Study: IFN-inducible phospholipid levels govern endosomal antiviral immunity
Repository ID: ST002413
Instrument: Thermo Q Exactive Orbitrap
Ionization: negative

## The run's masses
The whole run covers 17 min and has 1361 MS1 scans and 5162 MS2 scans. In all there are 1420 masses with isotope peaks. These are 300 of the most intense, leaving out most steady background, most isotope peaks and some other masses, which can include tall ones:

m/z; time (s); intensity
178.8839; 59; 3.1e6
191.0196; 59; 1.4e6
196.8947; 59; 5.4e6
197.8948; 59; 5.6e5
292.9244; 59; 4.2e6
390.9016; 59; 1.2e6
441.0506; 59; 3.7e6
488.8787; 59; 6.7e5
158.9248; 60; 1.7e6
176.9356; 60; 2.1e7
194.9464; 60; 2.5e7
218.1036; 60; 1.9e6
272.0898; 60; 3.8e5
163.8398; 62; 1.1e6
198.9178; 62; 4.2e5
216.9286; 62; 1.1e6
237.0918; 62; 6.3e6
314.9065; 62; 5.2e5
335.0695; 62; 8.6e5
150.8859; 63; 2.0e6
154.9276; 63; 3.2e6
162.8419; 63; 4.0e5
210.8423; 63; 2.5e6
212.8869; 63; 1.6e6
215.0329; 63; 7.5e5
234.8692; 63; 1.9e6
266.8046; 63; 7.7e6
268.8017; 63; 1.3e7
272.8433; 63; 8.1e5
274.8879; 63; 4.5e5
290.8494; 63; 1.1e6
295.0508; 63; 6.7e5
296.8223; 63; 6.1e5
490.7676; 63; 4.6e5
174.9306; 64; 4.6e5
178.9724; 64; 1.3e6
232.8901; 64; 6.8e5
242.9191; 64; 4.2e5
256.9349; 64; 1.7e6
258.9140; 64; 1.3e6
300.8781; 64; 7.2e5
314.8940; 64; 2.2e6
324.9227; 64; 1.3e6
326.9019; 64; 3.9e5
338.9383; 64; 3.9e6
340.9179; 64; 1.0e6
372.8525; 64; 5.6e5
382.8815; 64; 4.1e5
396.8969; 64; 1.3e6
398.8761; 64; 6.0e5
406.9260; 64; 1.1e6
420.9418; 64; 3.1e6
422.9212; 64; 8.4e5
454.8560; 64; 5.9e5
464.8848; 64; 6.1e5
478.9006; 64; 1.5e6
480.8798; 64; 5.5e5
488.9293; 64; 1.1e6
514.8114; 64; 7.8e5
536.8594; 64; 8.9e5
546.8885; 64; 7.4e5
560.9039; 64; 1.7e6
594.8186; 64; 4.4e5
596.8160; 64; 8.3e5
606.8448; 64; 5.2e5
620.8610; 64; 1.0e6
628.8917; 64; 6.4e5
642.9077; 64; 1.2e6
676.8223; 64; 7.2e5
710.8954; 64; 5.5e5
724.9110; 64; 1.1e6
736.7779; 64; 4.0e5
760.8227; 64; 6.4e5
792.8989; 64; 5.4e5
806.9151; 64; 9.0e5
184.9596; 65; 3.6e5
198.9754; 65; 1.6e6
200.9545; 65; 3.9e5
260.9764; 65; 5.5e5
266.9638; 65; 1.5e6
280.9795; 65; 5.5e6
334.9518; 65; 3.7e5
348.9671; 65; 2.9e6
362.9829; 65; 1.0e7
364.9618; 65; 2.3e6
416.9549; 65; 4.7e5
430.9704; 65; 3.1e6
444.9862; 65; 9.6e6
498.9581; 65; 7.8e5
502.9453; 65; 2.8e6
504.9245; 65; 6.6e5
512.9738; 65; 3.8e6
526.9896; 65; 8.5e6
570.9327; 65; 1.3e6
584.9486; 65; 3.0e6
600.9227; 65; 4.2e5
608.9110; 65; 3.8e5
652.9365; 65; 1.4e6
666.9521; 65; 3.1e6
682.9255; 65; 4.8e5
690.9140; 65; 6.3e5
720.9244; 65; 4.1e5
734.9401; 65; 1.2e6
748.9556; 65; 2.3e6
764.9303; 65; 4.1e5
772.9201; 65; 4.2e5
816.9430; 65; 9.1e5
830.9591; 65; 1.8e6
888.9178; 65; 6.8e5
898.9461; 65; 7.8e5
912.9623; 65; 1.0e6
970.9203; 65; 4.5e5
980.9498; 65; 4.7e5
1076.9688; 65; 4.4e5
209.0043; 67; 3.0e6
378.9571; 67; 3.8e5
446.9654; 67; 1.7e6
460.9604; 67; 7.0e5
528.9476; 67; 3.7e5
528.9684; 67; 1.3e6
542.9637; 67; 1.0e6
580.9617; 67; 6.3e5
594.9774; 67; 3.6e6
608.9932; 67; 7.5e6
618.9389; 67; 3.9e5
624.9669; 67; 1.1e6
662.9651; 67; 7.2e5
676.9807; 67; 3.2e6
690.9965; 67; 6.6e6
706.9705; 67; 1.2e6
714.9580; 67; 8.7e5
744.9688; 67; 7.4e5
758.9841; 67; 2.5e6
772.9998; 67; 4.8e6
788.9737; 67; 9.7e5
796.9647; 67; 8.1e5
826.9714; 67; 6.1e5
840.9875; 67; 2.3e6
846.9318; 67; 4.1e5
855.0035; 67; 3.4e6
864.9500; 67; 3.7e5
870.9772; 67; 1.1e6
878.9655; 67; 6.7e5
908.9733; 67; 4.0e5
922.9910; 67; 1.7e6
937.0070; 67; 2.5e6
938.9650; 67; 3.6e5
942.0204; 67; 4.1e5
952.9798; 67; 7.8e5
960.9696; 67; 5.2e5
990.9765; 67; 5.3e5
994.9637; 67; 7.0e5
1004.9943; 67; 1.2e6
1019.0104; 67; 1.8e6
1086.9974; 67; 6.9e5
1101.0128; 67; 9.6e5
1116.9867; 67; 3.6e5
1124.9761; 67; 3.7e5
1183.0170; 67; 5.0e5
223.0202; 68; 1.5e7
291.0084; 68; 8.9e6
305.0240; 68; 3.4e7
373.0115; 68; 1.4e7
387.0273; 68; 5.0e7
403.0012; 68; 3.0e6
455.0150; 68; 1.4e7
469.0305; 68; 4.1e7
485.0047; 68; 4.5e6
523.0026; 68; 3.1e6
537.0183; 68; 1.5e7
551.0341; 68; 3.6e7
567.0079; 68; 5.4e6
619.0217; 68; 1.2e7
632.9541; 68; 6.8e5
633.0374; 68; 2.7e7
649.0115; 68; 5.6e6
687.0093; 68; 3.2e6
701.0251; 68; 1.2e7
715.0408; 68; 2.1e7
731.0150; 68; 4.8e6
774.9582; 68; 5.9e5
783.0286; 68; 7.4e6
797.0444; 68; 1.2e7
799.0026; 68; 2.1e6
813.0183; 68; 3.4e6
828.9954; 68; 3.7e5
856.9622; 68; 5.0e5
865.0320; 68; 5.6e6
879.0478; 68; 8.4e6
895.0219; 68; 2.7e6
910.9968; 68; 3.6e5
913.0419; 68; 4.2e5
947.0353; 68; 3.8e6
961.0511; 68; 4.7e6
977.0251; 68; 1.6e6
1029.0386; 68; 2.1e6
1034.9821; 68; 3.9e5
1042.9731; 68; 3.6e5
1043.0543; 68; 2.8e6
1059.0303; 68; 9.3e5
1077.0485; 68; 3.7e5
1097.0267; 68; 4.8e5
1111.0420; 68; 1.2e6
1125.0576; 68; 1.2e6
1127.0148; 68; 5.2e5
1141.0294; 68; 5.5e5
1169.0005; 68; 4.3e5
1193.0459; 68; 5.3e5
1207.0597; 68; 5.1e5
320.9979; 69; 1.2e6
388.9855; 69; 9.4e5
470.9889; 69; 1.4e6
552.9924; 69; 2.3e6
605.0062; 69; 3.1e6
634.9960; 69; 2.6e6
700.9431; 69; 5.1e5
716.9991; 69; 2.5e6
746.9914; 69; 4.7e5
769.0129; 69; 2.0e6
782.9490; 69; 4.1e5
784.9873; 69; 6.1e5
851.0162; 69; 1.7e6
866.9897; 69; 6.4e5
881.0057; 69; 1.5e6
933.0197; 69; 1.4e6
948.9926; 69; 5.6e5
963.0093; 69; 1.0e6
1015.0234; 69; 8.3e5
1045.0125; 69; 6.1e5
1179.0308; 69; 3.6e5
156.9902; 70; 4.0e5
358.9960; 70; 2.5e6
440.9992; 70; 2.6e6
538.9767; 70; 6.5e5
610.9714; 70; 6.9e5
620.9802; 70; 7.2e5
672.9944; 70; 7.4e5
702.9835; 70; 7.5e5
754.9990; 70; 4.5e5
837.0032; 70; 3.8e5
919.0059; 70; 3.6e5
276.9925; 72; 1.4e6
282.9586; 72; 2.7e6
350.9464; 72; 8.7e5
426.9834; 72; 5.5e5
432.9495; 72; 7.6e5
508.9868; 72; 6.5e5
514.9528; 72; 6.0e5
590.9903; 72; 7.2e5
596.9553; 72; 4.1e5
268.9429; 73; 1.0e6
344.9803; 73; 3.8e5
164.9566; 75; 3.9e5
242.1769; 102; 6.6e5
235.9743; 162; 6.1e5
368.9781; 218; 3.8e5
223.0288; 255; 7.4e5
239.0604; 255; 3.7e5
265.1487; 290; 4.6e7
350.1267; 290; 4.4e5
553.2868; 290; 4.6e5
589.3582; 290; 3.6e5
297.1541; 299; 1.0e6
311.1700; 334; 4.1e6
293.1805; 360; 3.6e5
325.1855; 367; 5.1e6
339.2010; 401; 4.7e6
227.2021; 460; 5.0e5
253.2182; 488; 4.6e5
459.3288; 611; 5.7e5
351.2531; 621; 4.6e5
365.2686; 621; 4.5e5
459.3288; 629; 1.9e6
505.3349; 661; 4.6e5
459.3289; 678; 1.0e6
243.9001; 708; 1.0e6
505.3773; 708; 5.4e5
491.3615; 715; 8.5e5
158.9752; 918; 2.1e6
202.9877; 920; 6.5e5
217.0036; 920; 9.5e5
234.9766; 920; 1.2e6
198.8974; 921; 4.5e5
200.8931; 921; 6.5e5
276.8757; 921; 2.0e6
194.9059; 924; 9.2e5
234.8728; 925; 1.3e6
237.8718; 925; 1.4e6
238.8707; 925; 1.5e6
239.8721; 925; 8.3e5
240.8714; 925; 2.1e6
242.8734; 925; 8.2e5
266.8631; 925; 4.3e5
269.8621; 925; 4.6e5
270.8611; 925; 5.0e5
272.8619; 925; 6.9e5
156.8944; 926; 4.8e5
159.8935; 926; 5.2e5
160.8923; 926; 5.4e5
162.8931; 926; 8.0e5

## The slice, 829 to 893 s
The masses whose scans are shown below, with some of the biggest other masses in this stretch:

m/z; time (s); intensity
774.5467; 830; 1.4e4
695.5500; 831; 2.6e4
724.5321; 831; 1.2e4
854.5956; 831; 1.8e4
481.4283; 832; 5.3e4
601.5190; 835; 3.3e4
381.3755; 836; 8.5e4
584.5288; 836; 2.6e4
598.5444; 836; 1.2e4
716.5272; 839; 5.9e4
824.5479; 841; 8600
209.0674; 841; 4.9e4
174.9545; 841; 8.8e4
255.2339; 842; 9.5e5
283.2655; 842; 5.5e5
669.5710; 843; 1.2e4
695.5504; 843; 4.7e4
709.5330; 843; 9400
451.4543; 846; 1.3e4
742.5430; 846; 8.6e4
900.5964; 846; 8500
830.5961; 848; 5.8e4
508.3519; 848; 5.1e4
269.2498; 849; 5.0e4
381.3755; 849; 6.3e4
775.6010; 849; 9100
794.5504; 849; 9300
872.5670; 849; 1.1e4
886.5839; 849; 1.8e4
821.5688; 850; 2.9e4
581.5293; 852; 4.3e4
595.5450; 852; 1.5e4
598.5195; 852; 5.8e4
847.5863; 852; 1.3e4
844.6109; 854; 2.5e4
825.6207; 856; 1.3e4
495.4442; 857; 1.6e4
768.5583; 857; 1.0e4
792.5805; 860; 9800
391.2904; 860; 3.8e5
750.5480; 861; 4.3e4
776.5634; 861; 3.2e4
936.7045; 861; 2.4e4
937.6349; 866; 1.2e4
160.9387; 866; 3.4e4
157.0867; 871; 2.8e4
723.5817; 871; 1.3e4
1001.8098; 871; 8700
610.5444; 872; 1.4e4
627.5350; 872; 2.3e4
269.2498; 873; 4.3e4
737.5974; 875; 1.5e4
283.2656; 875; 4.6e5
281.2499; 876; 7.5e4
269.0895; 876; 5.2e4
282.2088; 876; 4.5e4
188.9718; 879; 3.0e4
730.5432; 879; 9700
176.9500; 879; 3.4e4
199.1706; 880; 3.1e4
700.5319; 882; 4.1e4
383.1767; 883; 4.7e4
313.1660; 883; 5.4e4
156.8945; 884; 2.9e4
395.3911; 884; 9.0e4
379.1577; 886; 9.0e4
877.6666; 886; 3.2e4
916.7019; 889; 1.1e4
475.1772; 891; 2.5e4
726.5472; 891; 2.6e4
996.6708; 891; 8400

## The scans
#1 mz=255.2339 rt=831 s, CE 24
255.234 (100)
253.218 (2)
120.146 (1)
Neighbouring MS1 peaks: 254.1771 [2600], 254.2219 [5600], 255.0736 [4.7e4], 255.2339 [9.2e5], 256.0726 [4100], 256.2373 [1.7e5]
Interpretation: Best ion formula, uncertain: C16H31O2-. A better scan would help confirm this.

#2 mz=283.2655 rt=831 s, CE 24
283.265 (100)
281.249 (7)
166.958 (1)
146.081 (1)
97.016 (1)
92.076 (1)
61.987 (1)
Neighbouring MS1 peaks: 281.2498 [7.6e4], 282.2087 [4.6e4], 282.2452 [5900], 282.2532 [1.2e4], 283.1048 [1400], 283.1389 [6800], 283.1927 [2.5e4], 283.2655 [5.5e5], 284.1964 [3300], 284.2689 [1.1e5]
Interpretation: The ion is C18H35O2-. A better scan would help confirm this.

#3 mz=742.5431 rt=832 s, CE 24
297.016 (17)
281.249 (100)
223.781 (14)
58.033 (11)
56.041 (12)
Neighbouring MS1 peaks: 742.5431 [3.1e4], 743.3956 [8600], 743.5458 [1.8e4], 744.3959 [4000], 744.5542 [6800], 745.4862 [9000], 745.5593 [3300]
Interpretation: Best ion formula, uncertain: C41H77NO8P-. Confidence 0.60.
Peak formulas, by exact mass:
281.249: C18H33O2-

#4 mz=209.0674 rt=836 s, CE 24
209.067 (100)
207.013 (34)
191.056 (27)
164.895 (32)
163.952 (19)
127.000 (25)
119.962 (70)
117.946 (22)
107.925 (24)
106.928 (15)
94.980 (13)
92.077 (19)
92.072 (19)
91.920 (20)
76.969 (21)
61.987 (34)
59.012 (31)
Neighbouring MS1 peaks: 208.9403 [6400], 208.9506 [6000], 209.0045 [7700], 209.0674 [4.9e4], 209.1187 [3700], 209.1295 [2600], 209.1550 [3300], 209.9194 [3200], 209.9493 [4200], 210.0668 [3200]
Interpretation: Neutral losses: H2O to 191.056. No formula scored well. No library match.

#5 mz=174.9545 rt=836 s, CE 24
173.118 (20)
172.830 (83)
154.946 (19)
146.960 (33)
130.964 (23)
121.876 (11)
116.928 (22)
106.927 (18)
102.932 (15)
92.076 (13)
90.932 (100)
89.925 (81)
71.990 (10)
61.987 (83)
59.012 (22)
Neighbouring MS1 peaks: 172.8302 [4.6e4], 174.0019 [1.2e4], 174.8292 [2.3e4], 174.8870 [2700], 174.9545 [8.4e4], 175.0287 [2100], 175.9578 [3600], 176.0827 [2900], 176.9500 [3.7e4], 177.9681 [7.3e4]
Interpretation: Reads as inorganic or metal-containing ion. Confidence 0.80.

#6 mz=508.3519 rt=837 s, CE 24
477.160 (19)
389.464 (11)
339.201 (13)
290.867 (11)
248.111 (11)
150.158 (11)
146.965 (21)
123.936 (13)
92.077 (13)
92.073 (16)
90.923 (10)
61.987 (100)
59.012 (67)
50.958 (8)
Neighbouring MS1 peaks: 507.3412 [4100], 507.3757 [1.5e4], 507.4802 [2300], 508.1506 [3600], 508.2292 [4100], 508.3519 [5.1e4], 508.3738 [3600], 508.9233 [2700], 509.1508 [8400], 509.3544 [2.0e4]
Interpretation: Formula candidates: C25H50NO9-, score 0.16. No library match.

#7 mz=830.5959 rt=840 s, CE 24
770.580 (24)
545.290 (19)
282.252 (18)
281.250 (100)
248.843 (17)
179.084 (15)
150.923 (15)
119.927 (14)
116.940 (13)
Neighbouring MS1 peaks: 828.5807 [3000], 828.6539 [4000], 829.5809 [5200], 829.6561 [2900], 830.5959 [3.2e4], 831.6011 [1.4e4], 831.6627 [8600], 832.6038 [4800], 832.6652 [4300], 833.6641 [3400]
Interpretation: Level 3: PC 18:1_18:1 | C44H84NO8P | [M+HCOO]-. Chain lengths come from the fragments; sn-positions and double-bond positions are open.
Peak formulas, by exact mass:
545.290: C27H46O9P-
281.250: C18H33O2-
179.084: C7H16O3P-

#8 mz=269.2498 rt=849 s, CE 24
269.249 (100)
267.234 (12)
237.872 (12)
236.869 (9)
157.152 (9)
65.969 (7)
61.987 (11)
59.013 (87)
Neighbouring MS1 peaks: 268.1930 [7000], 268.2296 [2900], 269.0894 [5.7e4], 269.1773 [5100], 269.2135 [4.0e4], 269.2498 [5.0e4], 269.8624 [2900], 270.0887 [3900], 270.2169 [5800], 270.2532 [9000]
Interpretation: The ion is C17H33O2-. Confidence 0.97.
Peak formulas, by exact mass:
269.249: precursor
59.013: C2H3O2-

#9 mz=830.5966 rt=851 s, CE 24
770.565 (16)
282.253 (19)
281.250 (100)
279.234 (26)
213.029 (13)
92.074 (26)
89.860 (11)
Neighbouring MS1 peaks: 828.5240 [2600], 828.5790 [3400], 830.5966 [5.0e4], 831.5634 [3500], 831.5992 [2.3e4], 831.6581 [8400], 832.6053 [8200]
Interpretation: Fragments are those of a phosphatidylcholine. Mass fits PC 18:1_18:1, C44H84NO8P, as [M+HCOO]-.
Peak formulas, by exact mass:
770.565: C43H81NO8P- (C2H4O2 lost)
281.250: C18H33O2-
279.234: C18H31O2-

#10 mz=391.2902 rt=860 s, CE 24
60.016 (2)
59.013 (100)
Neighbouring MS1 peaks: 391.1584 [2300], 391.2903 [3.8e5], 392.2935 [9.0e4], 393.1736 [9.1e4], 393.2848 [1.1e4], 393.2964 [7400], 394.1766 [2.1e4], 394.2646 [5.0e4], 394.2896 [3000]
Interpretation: Formula candidates: C21H43O4S-, score 0.29. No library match.

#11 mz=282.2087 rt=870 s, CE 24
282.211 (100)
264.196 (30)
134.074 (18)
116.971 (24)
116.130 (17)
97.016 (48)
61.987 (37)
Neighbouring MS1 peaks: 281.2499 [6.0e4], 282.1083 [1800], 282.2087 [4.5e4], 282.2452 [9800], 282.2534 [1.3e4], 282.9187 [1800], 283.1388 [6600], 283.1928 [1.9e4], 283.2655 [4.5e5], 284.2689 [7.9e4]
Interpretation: Precursor ion composition C16H28NO3-; no structure assigned.
Peak formulas, by exact mass:
282.211: precursor
264.196: C16H26NO2- (H2O lost)

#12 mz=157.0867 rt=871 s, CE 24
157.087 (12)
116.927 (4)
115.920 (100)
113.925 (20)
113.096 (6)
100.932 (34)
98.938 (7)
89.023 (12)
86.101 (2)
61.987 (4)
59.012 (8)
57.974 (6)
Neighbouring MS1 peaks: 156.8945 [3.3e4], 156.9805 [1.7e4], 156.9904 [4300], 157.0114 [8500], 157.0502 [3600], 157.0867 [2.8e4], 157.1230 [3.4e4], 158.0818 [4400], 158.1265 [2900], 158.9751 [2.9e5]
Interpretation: No formula scored well. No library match. The spectrum may be mixed.

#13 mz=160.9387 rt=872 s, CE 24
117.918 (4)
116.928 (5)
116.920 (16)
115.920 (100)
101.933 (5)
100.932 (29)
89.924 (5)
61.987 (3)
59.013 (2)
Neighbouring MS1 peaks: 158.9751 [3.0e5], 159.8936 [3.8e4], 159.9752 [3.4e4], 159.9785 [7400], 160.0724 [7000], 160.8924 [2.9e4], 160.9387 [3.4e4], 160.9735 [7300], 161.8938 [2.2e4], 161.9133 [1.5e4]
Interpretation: Reads as inorganic or metal-containing ion. Confidence 0.80. The spectrum may be mixed.

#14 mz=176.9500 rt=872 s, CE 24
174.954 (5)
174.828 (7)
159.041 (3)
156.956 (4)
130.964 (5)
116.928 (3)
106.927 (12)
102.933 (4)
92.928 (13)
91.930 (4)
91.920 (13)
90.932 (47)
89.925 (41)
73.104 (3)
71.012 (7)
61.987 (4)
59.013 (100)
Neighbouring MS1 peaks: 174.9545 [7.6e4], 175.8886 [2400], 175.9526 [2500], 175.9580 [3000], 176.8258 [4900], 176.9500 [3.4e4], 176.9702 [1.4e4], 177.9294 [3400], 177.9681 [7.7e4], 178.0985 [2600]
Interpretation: Reads as inorganic or metal-containing ion. Confidence 0.80.

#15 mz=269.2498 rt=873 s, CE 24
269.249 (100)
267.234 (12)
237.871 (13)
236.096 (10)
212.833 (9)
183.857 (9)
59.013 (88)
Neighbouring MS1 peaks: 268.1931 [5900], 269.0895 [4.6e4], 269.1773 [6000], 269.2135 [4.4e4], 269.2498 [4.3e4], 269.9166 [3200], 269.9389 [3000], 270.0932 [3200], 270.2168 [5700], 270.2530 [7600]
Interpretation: C17H33O2-; most likely C17H34O2 as [M-H]-. No structure assigned. Confidence 0.95.
Peak formulas, by exact mass:
269.249: precursor
59.013: C2H3O2-
Ranked candidates for C17H34O2 [M-H]-:
17-hydroxyheptadecanal, O=CCCCCCCCCCCCCCCCCO (0.09)
heptadec-8-ene-1,2-diol, CCCCCCCCC=CCCCCCC(O)CO (0.05)
something else (0.86)

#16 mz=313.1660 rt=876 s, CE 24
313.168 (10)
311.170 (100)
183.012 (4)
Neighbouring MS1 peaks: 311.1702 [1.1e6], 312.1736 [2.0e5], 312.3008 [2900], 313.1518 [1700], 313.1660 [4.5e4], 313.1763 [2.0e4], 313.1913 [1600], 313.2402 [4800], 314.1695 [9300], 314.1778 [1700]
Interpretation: Best ion formula, uncertain: C17H27O3S-. What was isolated is the M+2 isotope of that ion. Confidence 0.81.

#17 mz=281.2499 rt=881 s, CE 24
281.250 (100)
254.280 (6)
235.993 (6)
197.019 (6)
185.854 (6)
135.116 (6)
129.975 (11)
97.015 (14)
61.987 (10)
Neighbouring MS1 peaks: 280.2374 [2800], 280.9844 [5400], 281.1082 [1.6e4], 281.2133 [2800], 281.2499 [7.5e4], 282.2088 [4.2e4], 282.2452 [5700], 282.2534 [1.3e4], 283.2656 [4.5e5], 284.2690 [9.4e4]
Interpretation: Best ion formula, uncertain: C18H33O2-. A better scan would help confirm this.

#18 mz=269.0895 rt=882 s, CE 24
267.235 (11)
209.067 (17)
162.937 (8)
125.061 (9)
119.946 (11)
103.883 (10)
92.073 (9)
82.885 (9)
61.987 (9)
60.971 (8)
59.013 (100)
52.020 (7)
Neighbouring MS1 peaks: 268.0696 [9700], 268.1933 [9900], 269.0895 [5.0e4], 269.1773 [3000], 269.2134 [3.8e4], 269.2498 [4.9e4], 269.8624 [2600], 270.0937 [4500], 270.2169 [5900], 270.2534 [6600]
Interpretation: Formula candidates: C10H13N4O5-, score 0.37. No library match. The spectrum may be mixed.

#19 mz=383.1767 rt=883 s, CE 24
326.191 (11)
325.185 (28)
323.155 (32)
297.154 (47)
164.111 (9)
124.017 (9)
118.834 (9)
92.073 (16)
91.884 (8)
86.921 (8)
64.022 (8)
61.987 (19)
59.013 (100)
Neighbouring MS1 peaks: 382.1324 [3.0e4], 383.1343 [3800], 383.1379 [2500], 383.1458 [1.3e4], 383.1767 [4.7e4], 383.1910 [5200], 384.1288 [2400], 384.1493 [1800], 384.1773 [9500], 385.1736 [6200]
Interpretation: Neutral losses: C2H4O2 to 323.155. Formula candidates: C22H24FN2O3-, score 0.15. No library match.

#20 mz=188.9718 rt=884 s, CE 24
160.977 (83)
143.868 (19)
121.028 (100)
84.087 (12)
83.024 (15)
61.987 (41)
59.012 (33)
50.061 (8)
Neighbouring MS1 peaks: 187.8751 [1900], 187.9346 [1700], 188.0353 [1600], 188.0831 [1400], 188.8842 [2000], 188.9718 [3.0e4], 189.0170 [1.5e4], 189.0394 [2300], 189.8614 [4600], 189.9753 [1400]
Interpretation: Neutral losses: CO to 160.977. No formula scored well. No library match.

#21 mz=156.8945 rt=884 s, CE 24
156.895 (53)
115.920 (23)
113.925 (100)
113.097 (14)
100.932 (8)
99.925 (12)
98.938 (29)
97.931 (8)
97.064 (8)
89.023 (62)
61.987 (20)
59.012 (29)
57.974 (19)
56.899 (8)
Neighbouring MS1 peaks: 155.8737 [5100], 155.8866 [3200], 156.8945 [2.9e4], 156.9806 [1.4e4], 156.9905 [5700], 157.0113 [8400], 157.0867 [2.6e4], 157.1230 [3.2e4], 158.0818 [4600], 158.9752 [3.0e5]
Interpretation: No formula scored well. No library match. The spectrum may be mixed.

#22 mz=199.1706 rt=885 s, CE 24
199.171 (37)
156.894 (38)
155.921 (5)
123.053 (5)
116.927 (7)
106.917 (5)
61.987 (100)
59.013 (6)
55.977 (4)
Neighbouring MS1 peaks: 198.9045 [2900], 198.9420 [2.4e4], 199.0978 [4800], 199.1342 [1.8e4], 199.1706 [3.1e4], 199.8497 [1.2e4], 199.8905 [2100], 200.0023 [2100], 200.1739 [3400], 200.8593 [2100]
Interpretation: Reads as inorganic or metal-containing ion. Confidence 0.80. The spectrum may be mixed.

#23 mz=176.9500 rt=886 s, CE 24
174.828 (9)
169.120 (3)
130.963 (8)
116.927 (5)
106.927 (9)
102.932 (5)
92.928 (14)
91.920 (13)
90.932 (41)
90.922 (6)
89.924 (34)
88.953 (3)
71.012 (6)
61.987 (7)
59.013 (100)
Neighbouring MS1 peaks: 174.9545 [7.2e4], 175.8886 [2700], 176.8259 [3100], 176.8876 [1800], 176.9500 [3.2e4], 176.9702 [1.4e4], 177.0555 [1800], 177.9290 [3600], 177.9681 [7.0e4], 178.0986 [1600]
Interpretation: Reads as inorganic or metal-containing ion. Confidence 0.80.

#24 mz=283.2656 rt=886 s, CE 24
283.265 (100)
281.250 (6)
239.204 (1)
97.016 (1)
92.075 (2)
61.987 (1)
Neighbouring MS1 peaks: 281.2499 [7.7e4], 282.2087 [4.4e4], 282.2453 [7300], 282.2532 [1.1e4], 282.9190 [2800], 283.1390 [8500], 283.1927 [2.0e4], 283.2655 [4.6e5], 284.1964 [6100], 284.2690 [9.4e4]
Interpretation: The ion is C18H35O2-.

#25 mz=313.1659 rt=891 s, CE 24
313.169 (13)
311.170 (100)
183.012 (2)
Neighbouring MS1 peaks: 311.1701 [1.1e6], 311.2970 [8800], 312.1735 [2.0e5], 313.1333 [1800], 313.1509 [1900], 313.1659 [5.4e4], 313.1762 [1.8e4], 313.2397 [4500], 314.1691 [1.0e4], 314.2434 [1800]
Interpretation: Best ion formula, uncertain: C17H27O3S-. What was isolated is the M+2 isotope of that ion. Confidence 0.70.

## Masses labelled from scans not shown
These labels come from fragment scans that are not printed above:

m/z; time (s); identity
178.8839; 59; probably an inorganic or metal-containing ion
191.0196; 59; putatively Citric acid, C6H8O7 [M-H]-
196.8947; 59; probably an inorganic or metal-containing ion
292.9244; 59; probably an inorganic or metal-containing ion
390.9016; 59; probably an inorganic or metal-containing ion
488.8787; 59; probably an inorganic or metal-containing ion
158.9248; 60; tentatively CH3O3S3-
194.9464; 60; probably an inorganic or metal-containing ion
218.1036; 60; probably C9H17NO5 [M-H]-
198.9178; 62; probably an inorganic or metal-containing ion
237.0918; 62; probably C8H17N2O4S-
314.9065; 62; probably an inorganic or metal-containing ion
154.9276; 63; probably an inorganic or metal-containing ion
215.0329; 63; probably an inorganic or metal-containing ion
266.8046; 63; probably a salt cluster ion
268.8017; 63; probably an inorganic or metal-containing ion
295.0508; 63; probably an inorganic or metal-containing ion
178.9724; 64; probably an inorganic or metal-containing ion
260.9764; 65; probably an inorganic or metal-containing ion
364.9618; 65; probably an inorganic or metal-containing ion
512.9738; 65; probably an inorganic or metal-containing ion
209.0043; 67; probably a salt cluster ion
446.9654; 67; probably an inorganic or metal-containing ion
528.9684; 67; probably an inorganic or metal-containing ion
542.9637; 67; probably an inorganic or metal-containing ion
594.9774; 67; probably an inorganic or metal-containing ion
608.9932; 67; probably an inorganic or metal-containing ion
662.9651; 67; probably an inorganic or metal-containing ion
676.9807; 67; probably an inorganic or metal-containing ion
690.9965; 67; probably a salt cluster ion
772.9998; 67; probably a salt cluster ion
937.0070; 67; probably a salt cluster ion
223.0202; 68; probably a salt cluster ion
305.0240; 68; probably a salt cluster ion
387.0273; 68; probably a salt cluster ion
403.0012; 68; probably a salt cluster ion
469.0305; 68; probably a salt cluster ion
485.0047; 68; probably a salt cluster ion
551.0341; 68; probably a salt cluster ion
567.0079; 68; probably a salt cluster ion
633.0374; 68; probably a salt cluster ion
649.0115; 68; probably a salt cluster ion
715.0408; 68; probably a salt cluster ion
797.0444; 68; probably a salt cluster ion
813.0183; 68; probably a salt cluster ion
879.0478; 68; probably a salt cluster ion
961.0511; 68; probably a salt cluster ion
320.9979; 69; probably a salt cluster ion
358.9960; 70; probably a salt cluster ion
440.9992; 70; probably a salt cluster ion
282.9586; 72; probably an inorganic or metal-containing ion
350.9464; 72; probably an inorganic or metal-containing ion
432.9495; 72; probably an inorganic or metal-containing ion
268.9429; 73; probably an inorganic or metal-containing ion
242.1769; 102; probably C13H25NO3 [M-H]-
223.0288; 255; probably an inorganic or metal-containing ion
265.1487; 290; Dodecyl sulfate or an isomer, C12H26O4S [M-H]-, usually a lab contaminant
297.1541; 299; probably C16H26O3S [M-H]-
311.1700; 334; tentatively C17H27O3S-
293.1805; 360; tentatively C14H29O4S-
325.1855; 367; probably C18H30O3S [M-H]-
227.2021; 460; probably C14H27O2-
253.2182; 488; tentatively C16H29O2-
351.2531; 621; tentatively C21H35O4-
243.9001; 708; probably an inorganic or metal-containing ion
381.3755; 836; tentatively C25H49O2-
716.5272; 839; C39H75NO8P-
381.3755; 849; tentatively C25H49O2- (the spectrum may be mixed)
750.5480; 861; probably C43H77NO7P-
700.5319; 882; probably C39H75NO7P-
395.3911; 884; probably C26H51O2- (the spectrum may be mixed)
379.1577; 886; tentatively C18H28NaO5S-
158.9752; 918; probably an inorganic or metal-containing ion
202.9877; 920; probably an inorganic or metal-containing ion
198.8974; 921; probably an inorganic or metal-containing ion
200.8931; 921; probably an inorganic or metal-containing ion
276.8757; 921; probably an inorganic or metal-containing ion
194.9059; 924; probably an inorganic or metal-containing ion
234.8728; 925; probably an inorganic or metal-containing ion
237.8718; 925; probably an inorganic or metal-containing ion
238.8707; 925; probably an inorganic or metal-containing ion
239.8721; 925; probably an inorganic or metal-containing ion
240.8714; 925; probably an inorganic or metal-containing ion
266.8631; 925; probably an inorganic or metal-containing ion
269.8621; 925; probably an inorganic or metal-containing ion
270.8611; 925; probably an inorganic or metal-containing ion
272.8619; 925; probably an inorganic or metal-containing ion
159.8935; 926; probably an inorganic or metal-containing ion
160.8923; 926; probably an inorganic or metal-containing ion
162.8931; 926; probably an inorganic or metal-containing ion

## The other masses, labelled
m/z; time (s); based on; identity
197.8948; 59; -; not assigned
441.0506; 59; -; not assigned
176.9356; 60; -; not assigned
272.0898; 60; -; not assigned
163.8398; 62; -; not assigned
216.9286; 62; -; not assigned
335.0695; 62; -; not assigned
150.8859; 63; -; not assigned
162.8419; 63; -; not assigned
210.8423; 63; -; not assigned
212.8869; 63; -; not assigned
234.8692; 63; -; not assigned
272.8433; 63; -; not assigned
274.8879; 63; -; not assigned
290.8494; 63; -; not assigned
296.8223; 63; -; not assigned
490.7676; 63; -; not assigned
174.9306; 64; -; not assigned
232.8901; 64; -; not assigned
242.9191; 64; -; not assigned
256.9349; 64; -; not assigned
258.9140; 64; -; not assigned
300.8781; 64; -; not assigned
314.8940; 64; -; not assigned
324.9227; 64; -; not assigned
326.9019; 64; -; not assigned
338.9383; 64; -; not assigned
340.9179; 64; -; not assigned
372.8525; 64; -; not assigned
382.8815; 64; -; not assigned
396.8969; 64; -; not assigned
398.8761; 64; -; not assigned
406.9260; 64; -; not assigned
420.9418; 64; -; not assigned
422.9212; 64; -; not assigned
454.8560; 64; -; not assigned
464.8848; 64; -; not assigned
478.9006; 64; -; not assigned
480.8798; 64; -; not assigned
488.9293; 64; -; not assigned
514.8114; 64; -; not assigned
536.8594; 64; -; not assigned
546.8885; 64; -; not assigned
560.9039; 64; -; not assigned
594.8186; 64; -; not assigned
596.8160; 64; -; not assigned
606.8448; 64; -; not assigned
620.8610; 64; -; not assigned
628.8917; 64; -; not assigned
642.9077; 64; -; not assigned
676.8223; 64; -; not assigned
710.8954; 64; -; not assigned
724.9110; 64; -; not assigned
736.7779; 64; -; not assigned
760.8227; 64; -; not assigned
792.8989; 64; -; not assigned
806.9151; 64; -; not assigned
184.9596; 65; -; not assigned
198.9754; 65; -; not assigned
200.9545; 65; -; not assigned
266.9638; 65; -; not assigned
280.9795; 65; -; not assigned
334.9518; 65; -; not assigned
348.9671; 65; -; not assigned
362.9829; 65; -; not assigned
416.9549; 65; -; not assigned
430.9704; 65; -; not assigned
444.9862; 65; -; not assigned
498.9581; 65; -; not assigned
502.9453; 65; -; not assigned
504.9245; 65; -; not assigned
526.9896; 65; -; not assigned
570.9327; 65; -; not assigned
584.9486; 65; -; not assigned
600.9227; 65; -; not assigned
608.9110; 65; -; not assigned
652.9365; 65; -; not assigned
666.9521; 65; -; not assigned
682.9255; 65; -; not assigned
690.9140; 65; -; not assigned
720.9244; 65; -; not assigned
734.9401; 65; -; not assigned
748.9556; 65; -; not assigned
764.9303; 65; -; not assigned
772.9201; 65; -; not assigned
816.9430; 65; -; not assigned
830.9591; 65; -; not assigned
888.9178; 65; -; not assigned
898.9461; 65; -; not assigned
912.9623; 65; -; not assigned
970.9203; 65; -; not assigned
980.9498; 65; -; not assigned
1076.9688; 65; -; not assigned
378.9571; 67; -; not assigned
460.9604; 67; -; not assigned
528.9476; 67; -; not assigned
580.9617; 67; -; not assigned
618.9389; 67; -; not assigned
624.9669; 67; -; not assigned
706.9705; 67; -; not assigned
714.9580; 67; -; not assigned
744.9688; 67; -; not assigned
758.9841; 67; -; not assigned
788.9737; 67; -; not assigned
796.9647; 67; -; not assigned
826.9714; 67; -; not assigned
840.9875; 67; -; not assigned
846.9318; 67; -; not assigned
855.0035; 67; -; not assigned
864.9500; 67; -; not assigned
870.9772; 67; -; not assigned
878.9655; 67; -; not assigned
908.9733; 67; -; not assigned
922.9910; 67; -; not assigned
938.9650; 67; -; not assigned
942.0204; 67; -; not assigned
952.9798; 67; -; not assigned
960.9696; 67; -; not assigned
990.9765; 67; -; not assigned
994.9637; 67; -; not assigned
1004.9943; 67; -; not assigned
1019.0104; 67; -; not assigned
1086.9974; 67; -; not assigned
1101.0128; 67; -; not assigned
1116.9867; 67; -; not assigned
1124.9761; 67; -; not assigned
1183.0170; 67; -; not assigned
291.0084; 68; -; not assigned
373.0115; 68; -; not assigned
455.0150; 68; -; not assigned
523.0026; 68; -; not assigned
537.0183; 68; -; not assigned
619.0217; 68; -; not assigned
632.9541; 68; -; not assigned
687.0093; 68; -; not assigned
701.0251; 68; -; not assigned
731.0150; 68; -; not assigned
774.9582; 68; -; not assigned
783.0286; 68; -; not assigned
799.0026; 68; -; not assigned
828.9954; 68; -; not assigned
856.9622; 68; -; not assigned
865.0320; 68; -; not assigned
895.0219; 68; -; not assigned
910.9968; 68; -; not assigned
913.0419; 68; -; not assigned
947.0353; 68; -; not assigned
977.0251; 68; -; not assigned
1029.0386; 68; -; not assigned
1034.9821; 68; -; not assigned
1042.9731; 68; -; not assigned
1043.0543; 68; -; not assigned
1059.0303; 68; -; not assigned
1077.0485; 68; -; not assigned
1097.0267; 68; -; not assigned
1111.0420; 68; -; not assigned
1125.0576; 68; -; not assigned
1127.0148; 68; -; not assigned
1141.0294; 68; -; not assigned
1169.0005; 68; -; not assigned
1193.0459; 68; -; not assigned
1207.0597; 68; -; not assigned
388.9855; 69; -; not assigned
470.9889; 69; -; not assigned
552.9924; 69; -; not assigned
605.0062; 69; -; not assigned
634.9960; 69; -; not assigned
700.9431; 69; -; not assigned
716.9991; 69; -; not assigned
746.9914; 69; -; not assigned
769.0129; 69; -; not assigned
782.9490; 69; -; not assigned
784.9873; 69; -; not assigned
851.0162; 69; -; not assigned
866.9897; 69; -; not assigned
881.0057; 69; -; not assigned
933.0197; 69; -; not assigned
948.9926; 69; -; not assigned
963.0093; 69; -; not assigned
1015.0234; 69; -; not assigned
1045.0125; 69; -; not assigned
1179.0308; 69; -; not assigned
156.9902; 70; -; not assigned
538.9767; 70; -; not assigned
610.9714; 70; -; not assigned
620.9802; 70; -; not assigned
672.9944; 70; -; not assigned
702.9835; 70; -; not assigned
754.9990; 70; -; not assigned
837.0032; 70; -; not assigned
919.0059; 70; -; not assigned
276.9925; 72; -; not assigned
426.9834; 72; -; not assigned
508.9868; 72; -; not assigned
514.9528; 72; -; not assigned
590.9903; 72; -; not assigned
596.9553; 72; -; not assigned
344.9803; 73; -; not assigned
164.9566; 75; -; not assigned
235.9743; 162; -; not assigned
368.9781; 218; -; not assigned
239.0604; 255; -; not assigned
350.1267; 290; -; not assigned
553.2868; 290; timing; probably [2M+Na-2H]- of the molecule that gives 265.1487 (Dodecyl sulfate or an isomer), usually a lab contaminant
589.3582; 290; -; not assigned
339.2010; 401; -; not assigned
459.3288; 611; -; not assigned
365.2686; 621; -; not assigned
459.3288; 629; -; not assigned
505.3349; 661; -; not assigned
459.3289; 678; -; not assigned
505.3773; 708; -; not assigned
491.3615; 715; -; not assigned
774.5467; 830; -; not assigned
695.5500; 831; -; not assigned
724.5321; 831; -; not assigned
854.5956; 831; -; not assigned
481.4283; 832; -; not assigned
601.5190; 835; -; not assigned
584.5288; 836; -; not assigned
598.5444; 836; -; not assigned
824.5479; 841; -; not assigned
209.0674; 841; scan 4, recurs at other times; not assigned (perhaps background, or a peak's tail)
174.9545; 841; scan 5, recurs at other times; probably an inorganic or metal-containing ion (perhaps background, or a peak's tail)
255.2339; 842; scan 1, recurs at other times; tentatively C16H31O2- (perhaps background, or a peak's tail)
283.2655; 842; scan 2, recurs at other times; probably C18H35O2- (perhaps background, or a peak's tail)
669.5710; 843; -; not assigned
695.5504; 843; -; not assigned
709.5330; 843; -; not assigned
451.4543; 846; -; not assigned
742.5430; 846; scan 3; tentatively C41H77NO8P-
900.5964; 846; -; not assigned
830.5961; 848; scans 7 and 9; PC 18:1_18:1, C44H84NO8P [M+HCOO]-
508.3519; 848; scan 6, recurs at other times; not assigned (perhaps background, or a peak's tail)
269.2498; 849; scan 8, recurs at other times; C17H33O2- (perhaps background, or a peak's tail)
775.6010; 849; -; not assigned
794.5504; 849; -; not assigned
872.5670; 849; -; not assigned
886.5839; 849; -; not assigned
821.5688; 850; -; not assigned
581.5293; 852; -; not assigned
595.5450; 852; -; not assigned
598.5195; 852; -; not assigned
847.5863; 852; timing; probably [M+NO3]- of the molecule that gives 830.5961 (PC 18:1_18:1)
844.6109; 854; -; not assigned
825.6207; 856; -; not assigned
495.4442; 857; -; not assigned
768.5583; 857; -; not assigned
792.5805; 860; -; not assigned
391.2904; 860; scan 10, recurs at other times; not assigned (perhaps background, or a peak's tail)
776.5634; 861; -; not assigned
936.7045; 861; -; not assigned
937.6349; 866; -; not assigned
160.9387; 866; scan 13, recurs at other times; probably an inorganic or metal-containing ion (perhaps background, or a peak's tail)
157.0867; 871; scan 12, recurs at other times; not assigned (perhaps background, or a peak's tail)
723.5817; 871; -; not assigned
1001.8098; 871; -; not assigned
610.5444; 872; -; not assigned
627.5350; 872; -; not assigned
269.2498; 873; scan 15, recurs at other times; probably C17H34O2 [M-H]- (perhaps background, or a peak's tail)
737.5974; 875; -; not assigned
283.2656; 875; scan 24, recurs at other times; probably C18H35O2- (perhaps background, or a peak's tail)
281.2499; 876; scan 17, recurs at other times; tentatively C18H33O2- (perhaps background, or a peak's tail)
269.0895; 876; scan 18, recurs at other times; not assigned (perhaps background, or a peak's tail)
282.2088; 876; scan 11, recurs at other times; C16H28NO3- (perhaps background, or a peak's tail)
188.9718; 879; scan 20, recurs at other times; not assigned (perhaps background, or a peak's tail)
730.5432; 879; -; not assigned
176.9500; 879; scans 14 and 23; probably an inorganic or metal-containing ion
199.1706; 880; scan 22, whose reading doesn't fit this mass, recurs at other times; not assigned (perhaps background, or a peak's tail)
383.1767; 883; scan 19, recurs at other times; not assigned (perhaps background, or a peak's tail)
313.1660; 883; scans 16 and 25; perhaps an isotope peak of C17H27O3S-
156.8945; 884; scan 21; not assigned
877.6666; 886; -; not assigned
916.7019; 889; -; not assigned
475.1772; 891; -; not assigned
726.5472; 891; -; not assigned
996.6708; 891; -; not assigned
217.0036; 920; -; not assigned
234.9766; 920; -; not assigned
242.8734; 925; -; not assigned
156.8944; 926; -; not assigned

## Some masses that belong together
- At 290 s, 2 masses probably come from one molecule, Dodecyl sulfate or an isomer (C12H26O4S), usually a lab contaminant: 265.1487 [M-H]- and 553.2868 [2M+Na-2H]-.
- At 848 s, 2 masses probably come from one molecule, PC 18:1_18:1 (C44H84NO8P): 830.5961 [M+HCOO]- and 847.5863 [M+NO3]-.